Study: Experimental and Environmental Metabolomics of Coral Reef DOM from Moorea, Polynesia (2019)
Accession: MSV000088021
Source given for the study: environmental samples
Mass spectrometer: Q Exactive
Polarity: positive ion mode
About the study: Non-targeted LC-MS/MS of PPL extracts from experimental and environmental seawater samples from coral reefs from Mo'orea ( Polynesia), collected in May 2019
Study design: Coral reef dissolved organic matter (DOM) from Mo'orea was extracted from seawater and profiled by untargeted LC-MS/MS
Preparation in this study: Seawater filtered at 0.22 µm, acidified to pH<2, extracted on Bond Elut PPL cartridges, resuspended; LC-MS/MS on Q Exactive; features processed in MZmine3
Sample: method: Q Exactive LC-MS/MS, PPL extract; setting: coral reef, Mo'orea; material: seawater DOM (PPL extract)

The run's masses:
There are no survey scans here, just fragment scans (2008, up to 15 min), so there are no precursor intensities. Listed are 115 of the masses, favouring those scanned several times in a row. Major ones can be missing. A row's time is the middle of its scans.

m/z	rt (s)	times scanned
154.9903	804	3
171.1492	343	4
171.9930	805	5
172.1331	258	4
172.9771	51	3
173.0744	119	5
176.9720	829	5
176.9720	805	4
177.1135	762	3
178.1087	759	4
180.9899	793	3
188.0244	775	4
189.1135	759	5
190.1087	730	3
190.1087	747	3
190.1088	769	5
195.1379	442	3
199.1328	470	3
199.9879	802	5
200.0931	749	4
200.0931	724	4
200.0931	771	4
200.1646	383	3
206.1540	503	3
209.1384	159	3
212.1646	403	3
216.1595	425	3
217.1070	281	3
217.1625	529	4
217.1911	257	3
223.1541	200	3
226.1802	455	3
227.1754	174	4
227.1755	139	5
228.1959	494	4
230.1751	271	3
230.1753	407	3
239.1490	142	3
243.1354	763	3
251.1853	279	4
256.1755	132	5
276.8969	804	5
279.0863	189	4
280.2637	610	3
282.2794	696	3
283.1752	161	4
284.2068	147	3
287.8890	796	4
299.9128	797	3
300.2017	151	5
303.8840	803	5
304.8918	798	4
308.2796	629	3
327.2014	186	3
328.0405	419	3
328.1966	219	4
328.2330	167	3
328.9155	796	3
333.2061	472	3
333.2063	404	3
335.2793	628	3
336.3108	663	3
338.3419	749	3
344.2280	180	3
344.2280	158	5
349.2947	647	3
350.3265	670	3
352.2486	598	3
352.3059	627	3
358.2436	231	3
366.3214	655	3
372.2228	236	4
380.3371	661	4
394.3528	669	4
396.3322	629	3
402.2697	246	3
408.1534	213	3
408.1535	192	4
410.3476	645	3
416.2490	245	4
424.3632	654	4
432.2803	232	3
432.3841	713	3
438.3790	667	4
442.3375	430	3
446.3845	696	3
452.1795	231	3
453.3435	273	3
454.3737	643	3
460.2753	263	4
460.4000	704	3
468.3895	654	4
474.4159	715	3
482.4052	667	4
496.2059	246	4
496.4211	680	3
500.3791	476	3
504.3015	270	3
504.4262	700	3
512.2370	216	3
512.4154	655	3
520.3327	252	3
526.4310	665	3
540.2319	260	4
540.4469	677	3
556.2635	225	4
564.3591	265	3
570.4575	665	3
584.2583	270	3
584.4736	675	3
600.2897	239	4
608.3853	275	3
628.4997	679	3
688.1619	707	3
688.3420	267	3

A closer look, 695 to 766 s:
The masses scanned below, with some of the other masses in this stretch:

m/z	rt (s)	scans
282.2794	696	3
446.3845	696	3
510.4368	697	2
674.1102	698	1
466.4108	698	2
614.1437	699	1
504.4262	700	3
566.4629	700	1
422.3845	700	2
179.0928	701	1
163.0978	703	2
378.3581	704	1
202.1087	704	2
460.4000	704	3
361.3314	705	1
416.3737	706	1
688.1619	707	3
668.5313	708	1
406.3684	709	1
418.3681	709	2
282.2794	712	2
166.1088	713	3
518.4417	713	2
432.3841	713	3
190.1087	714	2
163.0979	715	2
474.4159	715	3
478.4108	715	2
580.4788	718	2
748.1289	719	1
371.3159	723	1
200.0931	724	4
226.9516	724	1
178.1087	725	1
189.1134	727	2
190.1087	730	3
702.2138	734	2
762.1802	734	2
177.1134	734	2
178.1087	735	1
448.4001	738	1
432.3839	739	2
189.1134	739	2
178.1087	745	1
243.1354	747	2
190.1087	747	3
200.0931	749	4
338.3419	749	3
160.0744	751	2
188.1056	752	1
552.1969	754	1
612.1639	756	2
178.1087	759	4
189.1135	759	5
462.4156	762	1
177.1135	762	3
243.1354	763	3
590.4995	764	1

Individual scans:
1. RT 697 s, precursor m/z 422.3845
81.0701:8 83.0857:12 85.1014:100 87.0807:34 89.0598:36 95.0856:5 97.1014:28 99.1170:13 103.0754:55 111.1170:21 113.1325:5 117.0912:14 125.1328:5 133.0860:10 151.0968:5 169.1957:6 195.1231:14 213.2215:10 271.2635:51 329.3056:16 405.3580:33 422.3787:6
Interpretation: C23H52NO5+; most likely C23H48O5 as [M+NH4]+. No structure assigned. Likely class: Organooxygen compounds.
Possible structures for C23H48O5 [M+NH4]+ (probability):
- CCCCCCCCCCCCOCCOCC(C)OCC(C)OCC(C)O (in silico) (17%)
- something else (83%)
Annotated peaks:
- 405.3580 C23H49O5+ (NH3 lost)
- 329.3056 C20H41O3+
- 213.2215 C14H29O+
- 195.1231 C8H19O5+
- 169.1957 C12H25+
- 151.0968 C6H15O4+
- 125.1328 C9H17+
- 117.0912 C6H13O2+
- 113.1325 C8H17+
- 111.1170 C8H15+
- 103.0754 C5H11O2+
- 99.1170 C7H15+
- 97.1014 C7H13+
- 95.0856 C7H11+
- 87.0807 C5H11O+
- 85.1014 C6H13+
- 83.0857 C6H11+
- 81.0701 C6H9+

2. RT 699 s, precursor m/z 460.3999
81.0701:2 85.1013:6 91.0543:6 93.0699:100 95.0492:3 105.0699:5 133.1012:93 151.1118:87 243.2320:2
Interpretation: C26H54NO5+; most likely C26H50O5 as [M+NH4]+. No structure assigned.
Annotated peaks:
- 151.1118 C10H15O+
- 133.1012 C10H13+
- 105.0699 C8H9+
- 93.0699 C7H9+
- 91.0543 C7H7+
- 85.1013 C6H13+

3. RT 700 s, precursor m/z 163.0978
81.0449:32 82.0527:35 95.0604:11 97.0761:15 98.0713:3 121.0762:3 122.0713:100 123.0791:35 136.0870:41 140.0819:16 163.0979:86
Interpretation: Composition C8H11N4+; not identified further.
Annotated peaks:
- 163.0979 C8H11N4+ (precursor)
- 136.0870 C7H10N3+ (HCN lost)
- 123.0791 C6H9N3+•
- 122.0713 C6H8N3+ (C2H3N lost)
- 97.0761 C5H9N2+ (C3H2N2 lost)
- 95.0604 C5H7N2+ (C3H4N2 lost)
- 81.0449 C4H5N2+ (C4H6N2 lost)

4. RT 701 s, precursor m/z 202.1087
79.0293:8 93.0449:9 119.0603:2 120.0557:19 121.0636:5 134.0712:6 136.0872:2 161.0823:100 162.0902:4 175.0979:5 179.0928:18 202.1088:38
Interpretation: Composition C10H12N5+; not identified further.
Annotated peaks:
- 202.1088 C10H12N5+ (precursor)
- 175.0979 C9H11N4+ (HCN lost)
- 161.0823 C8H9N4+ (C2H3N lost)
- 134.0712 C7H8N3+ (C3H4N2 lost)
- 120.0557 C6H6N3+ (C4H6N2 lost)
- 93.0449 C5H5N2+
- 79.0293 C4H3N2+

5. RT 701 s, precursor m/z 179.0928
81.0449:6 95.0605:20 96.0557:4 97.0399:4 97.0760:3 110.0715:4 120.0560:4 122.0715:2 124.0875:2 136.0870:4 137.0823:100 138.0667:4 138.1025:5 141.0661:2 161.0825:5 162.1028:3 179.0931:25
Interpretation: Composition C8H11N4O+; not identified further.
Annotated peaks:
- 179.0931 C8H11N4O+ (precursor)
- 161.0825 C8H9N4+ (H2O lost)
- 137.0823 C6H9N4+ (C2H2O lost)
- 110.0715 C5H8N3+ (C3H3NO lost)
- 96.0557 C4H6N3+ (C4H5NO lost)
- 95.0605 C5H7N2+ (C3H4N2O lost)
- 81.0449 C4H5N2+ (C4H6N2O lost)

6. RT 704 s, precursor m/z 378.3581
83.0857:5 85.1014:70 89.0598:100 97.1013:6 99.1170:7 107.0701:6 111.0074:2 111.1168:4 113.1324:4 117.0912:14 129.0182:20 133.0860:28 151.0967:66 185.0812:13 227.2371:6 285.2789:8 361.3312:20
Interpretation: Tentatively 2-[2-(2-pentadecoxyethoxy)ethoxy]ethanol, CCCCCCCCCCCCCCCOCCOCCOCCO or a related isomer (C21H44O4, [M+NH4]+). Likely class: Organooxygen compounds.
Annotated peaks:
- 361.3312 C21H45O4+ (NH3 lost)
- 285.2789 C18H37O2+
- 151.0967 C6H15O4+
- 117.0912 C6H13O2+
- 107.0701 C4H11O3+
- 99.1170 C7H15+
- 97.1013 C7H13+
- 85.1014 C6H13+
- 83.0857 C6H11+

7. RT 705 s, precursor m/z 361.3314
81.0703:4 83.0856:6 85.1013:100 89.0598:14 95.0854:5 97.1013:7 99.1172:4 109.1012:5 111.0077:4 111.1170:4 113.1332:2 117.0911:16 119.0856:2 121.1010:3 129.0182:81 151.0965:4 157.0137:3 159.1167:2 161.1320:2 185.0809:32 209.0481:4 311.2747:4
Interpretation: Elutes with scan 6, and together they fit one molecule, C21H44O4, as [M+NH4]+ there and [M+H]+ here. That would make the ion C21H45O4+.
Possible structures for C21H44O4 [M+H]+ (probability):
- 2-[2-(2-pentadecoxyethoxy)ethoxy]ethanol, CCCCCCCCCCCCCCCOCCOCCOCCO (18%)
- 2-[2-[2-(3,7,11-trimethyldodecoxy)ethoxy]ethoxy]ethanol, CC(C)CCCC(C)CCCC(C)CCOCCOCCOCCO (4%)
- something else (78%)
Annotated peaks:
- 151.0965 C6H15O4+
- 117.0911 C6H13O2+
- 109.1012 C8H13+
- 99.1172 C7H15+
- 97.1013 C7H13+
- 95.0854 C7H11+
- 85.1013 C6H13+
- 83.0856 C6H11+

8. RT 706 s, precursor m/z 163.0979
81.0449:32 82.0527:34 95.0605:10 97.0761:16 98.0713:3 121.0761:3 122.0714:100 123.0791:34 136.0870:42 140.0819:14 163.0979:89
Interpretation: Composition C8H11N4+; not identified further.
Annotated peaks:
- 163.0979 C8H11N4+ (precursor)
- 136.0870 C7H10N3+ (HCN lost)
- 123.0791 C6H9N3+•
- 122.0714 C6H8N3+ (C2H3N lost)
- 97.0761 C5H9N2+ (C3H2N2 lost)
- 95.0605 C5H7N2+ (C3H4N2 lost)
- 81.0449 C4H5N2+ (C4H6N2 lost)

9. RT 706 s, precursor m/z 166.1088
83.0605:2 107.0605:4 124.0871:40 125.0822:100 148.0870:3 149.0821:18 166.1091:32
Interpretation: Composition C7H12N5+; not identified further.
Annotated peaks:
- 166.1091 C7H12N5+ (precursor)
- 149.0821 C7H9N4+ (NH3 lost)
- 125.0822 C5H9N4+ (C2H3N lost)
- 124.0871 C6H10N3+ (CH2N2 lost)

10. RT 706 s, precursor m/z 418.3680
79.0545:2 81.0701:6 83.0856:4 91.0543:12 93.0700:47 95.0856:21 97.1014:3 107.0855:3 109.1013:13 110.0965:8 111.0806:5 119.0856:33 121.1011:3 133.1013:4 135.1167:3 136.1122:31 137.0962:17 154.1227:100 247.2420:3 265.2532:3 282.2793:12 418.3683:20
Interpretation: Tentative composition C27H48NO2+.
Annotated peaks:
- 418.3683 C27H48NO2+ (precursor)
- 282.2793 C18H36NO+
- 154.1227 C9H16NO+
- 137.0962 C9H13O+
- 136.1122 C9H14N+
- 119.0856 C9H11+
- 111.0806 C7H11O+
- 110.0965 C7H12N+
- 109.1013 C8H13+
- 95.0856 C7H11+
- 93.0700 C7H9+
- 91.0543 C7H7+
- 81.0701 C6H9+

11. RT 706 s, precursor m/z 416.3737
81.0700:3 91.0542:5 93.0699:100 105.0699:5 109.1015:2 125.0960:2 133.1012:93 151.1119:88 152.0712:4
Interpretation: Tentative composition C24H50NO4+.
Annotated peaks:
- 151.1119 C10H15O+
- 133.1012 C10H13+
- 105.0699 C8H9+
- 93.0699 C7H9+
- 91.0542 C7H7+

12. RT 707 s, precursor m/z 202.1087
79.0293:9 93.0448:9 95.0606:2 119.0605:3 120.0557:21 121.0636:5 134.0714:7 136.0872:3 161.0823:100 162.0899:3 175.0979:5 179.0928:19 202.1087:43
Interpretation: Composition C10H12N5+; not identified further.
Annotated peaks:
- 202.1087 C10H12N5+ (precursor)
- 175.0979 C9H11N4+ (HCN lost)
- 161.0823 C8H9N4+ (C2H3N lost)
- 134.0714 C7H8N3+ (C3H4N2 lost)
- 120.0557 C6H6N3+ (C4H6N2 lost)
- 93.0448 C5H5N2+
- 79.0293 C4H3N2+

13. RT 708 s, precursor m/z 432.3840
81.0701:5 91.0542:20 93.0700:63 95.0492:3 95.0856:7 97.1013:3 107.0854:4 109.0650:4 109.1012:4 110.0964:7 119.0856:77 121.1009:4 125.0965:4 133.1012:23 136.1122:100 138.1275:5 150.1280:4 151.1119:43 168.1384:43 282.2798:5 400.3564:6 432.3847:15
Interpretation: C28H50NO2+; most likely C28H49NO2 as [M+H]+. No structure assigned.
Annotated peaks:
- 432.3847 C28H50NO2+ (precursor)
- 282.2798 C18H36NO+
- 168.1384 C10H18NO+
- 151.1119 C10H15O+
- 150.1280 C10H16N+
- 138.1275 C9H16N+
- 136.1122 C9H14N+
- 133.1012 C10H13+
- 119.0856 C9H11+
- 110.0964 C7H12N+
- 109.1012 C8H13+
- 109.0650 C7H9O+
- 107.0854 C8H11+
- 95.0856 C7H11+
- 93.0700 C7H9+
- 91.0542 C7H7+
- 81.0701 C6H9+

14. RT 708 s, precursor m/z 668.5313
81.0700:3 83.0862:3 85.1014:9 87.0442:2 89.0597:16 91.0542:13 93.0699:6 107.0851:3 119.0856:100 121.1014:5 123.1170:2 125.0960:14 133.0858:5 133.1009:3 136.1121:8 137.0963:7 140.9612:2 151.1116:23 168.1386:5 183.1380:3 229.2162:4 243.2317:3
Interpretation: Tentative composition C35H74NO10+. Another ion of the same compound would help confirm this.
Annotated peaks:
- 168.1386 C10H18NO+
- 151.1116 C10H15O+
- 137.0963 C9H13O+
- 136.1121 C9H14N+
- 125.0960 C8H13O+
- 121.1014 C9H13+
- 119.0856 C9H11+
- 93.0699 C7H9+
- 91.0542 C7H7+
- 85.1014 C6H13+

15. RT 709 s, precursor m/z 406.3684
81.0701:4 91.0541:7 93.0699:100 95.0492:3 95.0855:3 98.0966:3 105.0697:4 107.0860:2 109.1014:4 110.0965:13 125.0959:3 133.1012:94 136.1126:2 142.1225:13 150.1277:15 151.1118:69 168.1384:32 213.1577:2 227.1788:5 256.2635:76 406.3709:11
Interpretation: Composition C26H48NO2+; not identified further.
Annotated peaks:
- 406.3709 C26H48NO2+ (precursor)
- 256.2635 C16H34NO+
- 168.1384 C10H18NO+
- 151.1118 C10H15O+
- 150.1277 C10H16N+
- 142.1225 C8H16NO+
- 133.1012 C10H13+
- 110.0965 C7H12N+
- 93.0699 C7H9+
- 91.0541 C7H7+

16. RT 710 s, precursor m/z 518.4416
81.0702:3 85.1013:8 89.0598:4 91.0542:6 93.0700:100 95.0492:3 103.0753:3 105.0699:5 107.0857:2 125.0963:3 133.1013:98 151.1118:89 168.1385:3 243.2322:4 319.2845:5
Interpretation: Formula only (level 4): C29H56O6, [M+NH4]+.
Annotated peaks:
- 319.2845 C18H39O4+
- 151.1118 C10H15O+
- 133.1013 C10H13+
- 105.0699 C8H9+
- 93.0700 C7H9+
- 91.0542 C7H7+
- 85.1013 C6H13+

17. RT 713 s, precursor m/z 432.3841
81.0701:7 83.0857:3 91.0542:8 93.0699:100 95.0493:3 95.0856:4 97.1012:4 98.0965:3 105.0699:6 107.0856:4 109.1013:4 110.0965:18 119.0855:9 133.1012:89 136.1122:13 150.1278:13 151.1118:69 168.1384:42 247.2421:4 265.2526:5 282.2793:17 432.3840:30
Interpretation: C28H50NO2+; most likely C28H49NO2 as [M+H]+. No structure assigned.
Annotated peaks:
- 432.3840 C28H50NO2+ (precursor)
- 282.2793 C18H36NO+
- 265.2526 C18H33O+
- 168.1384 C10H18NO+
- 151.1118 C10H15O+
- 150.1278 C10H16N+
- 136.1122 C9H14N+
- 133.1012 C10H13+
- 119.0855 C9H11+
- 110.0965 C7H12N+
- 107.0856 C8H11+
- 105.0699 C8H9+
- 95.0856 C7H11+
- 93.0699 C7H9+
- 91.0542 C7H7+
- 81.0701 C6H9+

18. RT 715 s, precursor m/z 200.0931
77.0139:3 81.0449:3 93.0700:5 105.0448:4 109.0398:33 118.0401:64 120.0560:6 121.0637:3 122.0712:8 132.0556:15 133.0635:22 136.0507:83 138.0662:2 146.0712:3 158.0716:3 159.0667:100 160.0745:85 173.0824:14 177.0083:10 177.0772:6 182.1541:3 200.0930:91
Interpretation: Composition C10H10N5+; not identified further.
Annotated peaks:
- 200.0930 C10H10N5+ (precursor)
- 173.0824 C9H9N4+ (HCN lost)
- 160.0745 C8H8N4+•
- 159.0667 C8H7N4+ (C2H3N lost)
- 133.0635 C7H7N3+•
- 132.0556 C7H6N3+ (C3H4N2 lost)
- 122.0712 C6H8N3+ (C4H2N2 lost)
- 120.0560 C6H6N3+ (C4H4N2 lost)
- 118.0401 C6H4N3+ (C4H6N2 lost)
- 105.0448 C6H5N2+ (C4H5N3 lost)

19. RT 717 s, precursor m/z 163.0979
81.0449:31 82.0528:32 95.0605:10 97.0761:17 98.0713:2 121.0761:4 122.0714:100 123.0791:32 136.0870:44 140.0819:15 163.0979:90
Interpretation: Composition C8H11N4+; not identified further.
Annotated peaks:
- 163.0979 C8H11N4+ (precursor)
- 136.0870 C7H10N3+ (HCN lost)
- 123.0791 C6H9N3+•
- 122.0714 C6H8N3+ (C2H3N lost)
- 97.0761 C5H9N2+ (C3H2N2 lost)
- 95.0605 C5H7N2+ (C3H4N2 lost)
- 81.0449 C4H5N2+ (C4H6N2 lost)

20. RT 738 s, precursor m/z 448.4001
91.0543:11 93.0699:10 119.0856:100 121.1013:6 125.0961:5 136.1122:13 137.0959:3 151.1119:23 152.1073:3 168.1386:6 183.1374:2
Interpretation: Formula C25H50O5 ([M+NH4]+), rings plus double bonds: 1. No structure assigned.
Annotated peaks:
- 168.1386 C10H18NO+
- 151.1119 C10H15O+
- 125.0961 C8H13O+
- 121.1013 C9H13+
- 119.0856 C9H11+
- 93.0699 C7H9+
- 91.0543 C7H7+

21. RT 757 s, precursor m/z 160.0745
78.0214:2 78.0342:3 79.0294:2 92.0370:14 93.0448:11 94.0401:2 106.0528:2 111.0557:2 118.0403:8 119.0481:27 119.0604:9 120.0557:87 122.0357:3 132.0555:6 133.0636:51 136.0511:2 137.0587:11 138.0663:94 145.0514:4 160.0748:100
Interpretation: Precursor loses HCN to 133.0636. Low-mass fragments fit 132.0555 C7H6N3+, 120.0557 C6H6N3+, 119.0604 C7H7N2+, 118.0403 C6H4N3+, 93.0448 C5H5N2+.

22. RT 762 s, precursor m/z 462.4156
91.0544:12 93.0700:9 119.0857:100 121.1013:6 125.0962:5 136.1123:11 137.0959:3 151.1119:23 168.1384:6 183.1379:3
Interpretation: C26H56NO5+; most likely C26H52O5 as [M+NH4]+. No structure assigned. This scan alone may not settle the call.
Possible structures for C26H52O5 [M+NH4]+ (probability):
- CCCCCCCCCCCOCCOCCOCCOC(=O)CCCCCCCC (in silico) (16%)
- something else (84%)
Annotated peaks:
- 168.1384 C10H18NO+
- 151.1119 C10H15O+
- 125.0962 C8H13O+
- 121.1013 C9H13+
- 119.0857 C9H11+
- 93.0700 C7H9+
- 91.0544 C7H7+

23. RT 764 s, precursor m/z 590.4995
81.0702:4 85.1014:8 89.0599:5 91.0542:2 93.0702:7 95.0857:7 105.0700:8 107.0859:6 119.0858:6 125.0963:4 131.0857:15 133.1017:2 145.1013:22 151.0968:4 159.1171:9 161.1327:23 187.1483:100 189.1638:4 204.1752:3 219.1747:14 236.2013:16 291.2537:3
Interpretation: Level 4: C33H68NO7+.
Annotated peaks:
- 236.2013 C15H26NO+
- 219.1747 C15H23O+
- 189.1638 C14H21+
- 187.1483 C14H19+
- 161.1327 C12H17+
- 159.1171 C12H15+
- 151.0968 C6H15O4+
- 145.1013 C11H13+
- 131.0857 C10H11+
- 119.0858 C9H11+
- 107.0859 C8H11+
- 105.0700 C8H9+
- 95.0857 C7H11+
- 93.0702 C7H9+
- 85.1014 C6H13+
- 81.0702 C6H9+

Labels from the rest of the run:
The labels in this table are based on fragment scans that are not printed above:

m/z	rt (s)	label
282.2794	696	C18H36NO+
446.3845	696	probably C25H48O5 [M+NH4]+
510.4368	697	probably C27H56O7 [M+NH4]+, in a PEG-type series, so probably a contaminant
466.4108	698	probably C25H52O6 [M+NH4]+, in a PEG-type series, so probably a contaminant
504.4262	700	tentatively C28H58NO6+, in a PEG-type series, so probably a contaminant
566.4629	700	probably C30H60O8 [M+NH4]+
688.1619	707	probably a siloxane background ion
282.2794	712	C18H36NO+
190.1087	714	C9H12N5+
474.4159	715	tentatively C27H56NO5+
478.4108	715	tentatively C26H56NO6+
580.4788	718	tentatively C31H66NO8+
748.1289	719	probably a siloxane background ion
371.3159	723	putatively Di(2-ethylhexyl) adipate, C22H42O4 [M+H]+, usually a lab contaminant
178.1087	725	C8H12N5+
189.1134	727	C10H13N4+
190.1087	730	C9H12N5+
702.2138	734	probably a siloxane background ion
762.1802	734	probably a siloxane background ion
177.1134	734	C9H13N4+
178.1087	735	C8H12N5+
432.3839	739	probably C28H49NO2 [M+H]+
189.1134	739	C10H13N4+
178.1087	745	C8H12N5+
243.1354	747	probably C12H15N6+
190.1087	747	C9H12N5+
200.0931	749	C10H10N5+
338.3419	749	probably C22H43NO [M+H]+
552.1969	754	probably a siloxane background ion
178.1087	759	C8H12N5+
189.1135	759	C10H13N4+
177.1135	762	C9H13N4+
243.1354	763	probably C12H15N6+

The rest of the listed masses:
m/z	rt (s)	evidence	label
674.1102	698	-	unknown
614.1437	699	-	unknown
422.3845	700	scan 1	probably C23H48O5 [M+NH4]+, in a PEG-type series, so probably a contaminant
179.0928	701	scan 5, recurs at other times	C8H11N4O+ (perhaps background, or a peak's tail)
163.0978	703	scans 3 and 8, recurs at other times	C8H11N4+ (perhaps background, or a peak's tail)
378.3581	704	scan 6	tentatively 2-[2-(2-pentadecoxyethoxy)ethoxy]ethanol or an isomer, C21H44O4 [M+NH4]+, usually a lab contaminant
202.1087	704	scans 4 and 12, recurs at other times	C10H12N5+ (perhaps background, or a peak's tail)
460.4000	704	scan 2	probably C26H50O5 [M+NH4]+, in a PEG-type series, so probably a contaminant
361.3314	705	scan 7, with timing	probably [M+H]+ of the molecule that gives 378.3581 (tentatively 2-[2-(2-pentadecoxyethoxy)ethoxy]ethanol or an isomer), usually a lab contaminant
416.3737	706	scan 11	tentatively C24H50NO4+, in a PEG-type series, so probably a contaminant
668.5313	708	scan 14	tentatively C35H74NO10+
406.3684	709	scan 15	C26H48NO2+
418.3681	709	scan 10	tentatively C27H48NO2+
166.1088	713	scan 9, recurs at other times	C7H12N5+ (perhaps background, or a peak's tail)
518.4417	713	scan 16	probably C29H56O6 [M+NH4]+
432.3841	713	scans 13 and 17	probably C28H49NO2 [M+H]+
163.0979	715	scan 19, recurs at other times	C8H11N4+ (perhaps background, or a peak's tail)
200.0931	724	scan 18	C10H10N5+
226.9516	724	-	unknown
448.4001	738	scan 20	probably C25H50O5 [M+NH4]+
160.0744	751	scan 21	unknown
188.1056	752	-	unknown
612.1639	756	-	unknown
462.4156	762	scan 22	probably C26H52O5 [M+NH4]+
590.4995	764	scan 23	C33H68NO7+

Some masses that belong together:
- At 704 s, 2 masses probably come from one molecule, tentatively 2-[2-(2-pentadecoxyethoxy)ethoxy]ethanol or an isomer (C21H44O4), usually a lab contaminant: 378.3581 [M+NH4]+ and 361.3314 [M+H]+.